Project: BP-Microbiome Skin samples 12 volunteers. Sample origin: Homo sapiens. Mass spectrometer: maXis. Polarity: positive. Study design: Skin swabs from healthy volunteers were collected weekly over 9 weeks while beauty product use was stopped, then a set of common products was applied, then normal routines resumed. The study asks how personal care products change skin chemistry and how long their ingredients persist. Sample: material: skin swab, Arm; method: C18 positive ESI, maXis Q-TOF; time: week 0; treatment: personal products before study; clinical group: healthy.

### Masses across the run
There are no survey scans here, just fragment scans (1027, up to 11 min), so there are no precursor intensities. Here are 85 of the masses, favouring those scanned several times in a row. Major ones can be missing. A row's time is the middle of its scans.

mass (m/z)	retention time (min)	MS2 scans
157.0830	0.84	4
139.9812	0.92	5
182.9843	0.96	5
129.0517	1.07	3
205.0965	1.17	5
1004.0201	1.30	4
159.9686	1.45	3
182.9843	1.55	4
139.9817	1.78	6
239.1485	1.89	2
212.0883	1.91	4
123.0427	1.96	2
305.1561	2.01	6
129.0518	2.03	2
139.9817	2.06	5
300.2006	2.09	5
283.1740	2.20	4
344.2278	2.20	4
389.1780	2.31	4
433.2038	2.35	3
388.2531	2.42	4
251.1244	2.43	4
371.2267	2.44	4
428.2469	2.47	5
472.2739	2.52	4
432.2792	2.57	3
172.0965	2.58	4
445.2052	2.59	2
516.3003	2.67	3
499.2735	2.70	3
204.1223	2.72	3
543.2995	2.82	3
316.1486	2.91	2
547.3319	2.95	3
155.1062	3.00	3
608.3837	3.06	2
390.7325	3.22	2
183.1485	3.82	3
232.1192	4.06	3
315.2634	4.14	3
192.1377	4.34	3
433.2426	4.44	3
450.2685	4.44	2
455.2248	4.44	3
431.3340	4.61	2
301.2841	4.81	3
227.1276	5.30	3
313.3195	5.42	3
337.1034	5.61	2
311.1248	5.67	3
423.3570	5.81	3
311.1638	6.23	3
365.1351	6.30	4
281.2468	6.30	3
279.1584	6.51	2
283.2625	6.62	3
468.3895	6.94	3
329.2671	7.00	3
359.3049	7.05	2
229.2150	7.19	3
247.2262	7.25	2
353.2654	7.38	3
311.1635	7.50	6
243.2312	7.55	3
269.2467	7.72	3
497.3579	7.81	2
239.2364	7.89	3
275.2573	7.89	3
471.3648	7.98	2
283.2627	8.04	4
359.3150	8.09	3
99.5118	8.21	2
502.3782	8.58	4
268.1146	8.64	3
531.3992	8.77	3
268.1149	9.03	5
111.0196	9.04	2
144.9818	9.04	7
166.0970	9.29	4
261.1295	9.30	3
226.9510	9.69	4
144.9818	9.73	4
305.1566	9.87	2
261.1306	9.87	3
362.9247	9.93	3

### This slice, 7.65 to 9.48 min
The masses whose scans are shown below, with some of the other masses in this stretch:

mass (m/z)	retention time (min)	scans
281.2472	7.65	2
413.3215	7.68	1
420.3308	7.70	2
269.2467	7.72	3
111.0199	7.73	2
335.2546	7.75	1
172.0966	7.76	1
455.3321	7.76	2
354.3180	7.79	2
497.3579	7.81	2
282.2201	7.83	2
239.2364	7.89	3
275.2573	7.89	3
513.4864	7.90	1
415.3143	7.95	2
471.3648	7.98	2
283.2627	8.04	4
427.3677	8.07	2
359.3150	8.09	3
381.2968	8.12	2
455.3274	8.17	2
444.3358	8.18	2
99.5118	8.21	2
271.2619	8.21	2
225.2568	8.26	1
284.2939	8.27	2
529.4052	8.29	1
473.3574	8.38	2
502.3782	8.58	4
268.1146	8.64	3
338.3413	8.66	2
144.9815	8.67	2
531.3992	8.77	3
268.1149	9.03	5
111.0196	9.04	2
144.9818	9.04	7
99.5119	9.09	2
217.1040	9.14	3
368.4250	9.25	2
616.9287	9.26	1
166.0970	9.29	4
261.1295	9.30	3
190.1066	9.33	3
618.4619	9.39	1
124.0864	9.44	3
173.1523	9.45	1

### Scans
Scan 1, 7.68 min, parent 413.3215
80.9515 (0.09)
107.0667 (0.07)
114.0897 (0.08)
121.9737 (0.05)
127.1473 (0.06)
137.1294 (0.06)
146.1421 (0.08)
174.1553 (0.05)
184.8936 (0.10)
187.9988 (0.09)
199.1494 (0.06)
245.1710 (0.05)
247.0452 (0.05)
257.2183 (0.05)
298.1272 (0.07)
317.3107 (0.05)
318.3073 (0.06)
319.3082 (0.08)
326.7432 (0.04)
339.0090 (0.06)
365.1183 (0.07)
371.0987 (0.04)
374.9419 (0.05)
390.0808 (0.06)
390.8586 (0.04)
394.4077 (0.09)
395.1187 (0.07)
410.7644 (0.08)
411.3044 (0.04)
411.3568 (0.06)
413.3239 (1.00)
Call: Tentative composition C22H46NaO5+. Another ion of the same compound would help confirm this.

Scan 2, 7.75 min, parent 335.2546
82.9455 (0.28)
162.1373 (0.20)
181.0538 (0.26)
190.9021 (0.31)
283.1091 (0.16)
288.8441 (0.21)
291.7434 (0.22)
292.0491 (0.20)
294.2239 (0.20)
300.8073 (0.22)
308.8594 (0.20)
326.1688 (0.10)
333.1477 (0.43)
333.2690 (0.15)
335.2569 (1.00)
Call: Tentative composition C19H36NaO3+. Another ion of the same compound would help confirm this. Some main peaks are unassigned, so the spectrum may be mixed.

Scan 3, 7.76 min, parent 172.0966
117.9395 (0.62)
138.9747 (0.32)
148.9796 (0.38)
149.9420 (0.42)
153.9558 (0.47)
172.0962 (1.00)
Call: Tentative composition C8H14NO3+. Some main peaks are unassigned, so the spectrum may be mixed.

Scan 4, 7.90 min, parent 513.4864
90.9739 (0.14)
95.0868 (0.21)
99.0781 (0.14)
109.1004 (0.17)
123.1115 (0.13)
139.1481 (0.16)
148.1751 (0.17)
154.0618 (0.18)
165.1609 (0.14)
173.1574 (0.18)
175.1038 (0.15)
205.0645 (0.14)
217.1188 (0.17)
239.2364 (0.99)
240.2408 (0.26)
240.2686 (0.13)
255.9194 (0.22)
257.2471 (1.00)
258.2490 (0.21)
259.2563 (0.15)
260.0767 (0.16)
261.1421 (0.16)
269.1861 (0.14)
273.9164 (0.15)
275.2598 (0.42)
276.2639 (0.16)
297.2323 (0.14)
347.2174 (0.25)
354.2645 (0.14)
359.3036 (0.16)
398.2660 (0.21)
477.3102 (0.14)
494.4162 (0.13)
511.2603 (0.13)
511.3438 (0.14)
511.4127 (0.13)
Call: Tentative composition C32H65O4+. Some main peaks are unassigned, so the spectrum may be mixed.

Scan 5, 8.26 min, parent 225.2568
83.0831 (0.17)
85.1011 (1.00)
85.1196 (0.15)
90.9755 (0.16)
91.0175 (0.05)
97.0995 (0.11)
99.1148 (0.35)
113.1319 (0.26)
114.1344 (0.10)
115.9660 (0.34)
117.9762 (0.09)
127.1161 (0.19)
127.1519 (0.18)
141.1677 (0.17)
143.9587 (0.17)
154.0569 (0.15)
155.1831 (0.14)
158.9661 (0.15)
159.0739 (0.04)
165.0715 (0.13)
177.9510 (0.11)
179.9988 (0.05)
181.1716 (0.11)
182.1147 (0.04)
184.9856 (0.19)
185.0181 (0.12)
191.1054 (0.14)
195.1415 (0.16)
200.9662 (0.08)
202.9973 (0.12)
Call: Ion formula C16H33+; adduct and structure open. This scan alone may not settle the call. Some main peaks are unassigned, so the spectrum may be mixed.

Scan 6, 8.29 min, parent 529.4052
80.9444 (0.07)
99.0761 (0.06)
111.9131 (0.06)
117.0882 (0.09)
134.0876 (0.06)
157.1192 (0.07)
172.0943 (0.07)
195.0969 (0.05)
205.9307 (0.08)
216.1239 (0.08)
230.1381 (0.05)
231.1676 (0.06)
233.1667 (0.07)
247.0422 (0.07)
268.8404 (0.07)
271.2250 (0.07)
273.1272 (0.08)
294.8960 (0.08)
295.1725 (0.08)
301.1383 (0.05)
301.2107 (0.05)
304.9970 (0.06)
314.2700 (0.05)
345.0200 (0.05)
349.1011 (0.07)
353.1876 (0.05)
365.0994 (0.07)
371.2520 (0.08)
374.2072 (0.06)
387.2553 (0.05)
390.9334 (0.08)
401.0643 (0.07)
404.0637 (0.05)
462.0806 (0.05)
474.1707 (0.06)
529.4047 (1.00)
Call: Tentative composition C28H58NaO7+. Another ion of the same compound would help confirm this.

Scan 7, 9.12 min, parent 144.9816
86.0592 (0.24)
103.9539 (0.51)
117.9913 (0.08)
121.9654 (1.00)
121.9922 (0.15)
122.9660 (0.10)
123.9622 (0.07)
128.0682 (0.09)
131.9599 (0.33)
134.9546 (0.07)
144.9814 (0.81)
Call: Reads as inorganic or metal-containing ion.

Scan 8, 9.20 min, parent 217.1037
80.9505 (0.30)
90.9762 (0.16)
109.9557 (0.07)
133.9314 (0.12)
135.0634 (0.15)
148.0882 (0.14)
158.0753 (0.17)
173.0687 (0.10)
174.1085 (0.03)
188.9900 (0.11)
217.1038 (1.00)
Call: Reads as inorganic or metal-containing ion. This scan alone may not settle the call.

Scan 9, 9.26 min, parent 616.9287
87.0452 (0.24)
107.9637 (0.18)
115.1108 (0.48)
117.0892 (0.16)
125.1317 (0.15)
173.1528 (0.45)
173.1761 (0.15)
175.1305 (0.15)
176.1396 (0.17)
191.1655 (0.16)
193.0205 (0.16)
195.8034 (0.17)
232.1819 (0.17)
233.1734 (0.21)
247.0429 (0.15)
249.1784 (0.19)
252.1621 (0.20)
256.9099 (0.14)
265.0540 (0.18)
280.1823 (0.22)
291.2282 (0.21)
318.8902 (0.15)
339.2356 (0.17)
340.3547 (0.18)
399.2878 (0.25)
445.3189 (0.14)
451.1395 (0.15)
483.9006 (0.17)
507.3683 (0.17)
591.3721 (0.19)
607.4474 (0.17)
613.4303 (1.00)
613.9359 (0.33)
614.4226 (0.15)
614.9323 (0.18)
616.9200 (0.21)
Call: By mass alone: 173.1761 C8H21N4+, 125.1317 C9H17+, 87.0452 C4H7O2+. No formula scored well. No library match.

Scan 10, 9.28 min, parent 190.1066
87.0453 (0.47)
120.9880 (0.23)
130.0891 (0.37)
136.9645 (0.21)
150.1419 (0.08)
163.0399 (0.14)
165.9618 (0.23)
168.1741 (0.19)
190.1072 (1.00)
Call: Tentative composition C8H16NO4+. This scan alone may not settle the call.

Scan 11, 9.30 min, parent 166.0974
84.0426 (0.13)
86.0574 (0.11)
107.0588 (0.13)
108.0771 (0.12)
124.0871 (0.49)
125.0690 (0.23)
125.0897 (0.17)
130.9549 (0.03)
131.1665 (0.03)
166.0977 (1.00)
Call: Ion formula C8H12N3O+; adduct and structure open. This scan alone may not settle the call.

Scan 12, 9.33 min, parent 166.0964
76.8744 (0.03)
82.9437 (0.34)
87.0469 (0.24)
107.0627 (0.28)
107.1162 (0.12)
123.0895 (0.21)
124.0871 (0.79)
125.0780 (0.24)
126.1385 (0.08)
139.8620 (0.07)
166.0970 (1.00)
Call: Tentative composition C8H12N3O+. This scan alone may not settle the call.

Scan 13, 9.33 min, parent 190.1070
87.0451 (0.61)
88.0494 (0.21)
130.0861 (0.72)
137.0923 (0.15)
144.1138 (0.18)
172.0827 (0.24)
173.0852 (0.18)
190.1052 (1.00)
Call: Mass differences fit C2H4O2 to 130.0861. By mass alone: 87.0451 C4H7O2+. No formula scored well. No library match.

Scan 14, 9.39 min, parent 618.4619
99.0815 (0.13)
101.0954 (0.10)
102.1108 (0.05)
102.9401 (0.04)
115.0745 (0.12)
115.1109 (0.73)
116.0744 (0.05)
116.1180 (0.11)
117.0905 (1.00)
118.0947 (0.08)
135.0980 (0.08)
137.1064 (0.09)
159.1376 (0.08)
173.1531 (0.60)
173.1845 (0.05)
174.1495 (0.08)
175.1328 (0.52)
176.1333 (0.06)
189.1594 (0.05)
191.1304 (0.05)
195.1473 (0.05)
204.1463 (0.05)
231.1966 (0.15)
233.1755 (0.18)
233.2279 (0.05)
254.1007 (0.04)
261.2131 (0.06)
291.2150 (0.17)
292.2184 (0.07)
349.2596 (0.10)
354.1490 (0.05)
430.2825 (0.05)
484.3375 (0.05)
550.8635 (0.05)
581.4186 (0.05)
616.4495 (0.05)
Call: By mass alone: 116.1180 C5H14N3+, 99.0815 C6H11O+. No formula scored well. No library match.

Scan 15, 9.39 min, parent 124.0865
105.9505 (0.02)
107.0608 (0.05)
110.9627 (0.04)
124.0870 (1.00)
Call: Ion C6H10N3+, likely [M+H]+ of C6H9N3; structure open.

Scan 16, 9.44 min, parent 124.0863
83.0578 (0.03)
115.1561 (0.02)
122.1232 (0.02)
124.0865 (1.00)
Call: Ion formula C6H10N3+; adduct and structure open. This scan alone may not settle the call.

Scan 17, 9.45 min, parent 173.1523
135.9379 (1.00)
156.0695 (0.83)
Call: Tentative composition C10H21O2+. This scan alone may not settle the call.

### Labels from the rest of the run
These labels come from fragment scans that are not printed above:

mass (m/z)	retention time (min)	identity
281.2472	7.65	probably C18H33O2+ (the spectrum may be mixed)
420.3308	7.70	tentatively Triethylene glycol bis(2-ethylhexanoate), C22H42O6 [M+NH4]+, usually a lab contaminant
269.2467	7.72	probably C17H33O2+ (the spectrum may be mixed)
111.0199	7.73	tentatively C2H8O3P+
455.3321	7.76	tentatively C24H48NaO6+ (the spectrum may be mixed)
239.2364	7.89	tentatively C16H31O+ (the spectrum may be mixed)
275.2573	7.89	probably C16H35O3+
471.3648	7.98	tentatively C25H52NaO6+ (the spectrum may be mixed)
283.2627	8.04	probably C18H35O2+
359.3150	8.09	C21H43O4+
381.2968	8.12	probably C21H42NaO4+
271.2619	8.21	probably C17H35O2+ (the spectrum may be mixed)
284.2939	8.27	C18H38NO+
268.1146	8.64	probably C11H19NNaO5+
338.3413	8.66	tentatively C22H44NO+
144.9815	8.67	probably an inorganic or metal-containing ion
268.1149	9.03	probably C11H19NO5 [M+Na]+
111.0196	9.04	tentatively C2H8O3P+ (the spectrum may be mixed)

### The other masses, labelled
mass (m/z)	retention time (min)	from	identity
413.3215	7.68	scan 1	tentatively C22H46NaO5+
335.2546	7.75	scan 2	tentatively C19H36NaO3+ (the spectrum may be mixed)
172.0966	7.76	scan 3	tentatively C8H14NO3+ (the spectrum may be mixed)
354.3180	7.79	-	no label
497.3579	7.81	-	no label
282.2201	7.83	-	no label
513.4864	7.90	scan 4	tentatively C32H65O4+ (the spectrum may be mixed)
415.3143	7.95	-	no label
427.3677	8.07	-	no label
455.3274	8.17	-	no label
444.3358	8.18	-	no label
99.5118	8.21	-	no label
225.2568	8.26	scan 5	probably C16H33+ (the spectrum may be mixed)
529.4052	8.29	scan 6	tentatively C28H58NaO7+
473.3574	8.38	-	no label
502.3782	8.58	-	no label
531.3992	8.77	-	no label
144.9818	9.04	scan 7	probably an inorganic or metal-containing ion
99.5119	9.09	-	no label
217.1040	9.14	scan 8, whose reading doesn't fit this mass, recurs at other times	no label (perhaps background, or a peak's tail)
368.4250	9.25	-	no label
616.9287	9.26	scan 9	no label
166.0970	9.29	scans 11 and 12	probably C8H12N3O+
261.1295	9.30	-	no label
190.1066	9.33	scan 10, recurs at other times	tentatively C8H16NO4+ (perhaps background, or a peak's tail)
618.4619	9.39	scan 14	no label
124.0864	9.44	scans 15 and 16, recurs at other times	probably C6H9N3 [M+H]+ (perhaps background, or a peak's tail)
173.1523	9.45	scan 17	tentatively C10H21O2+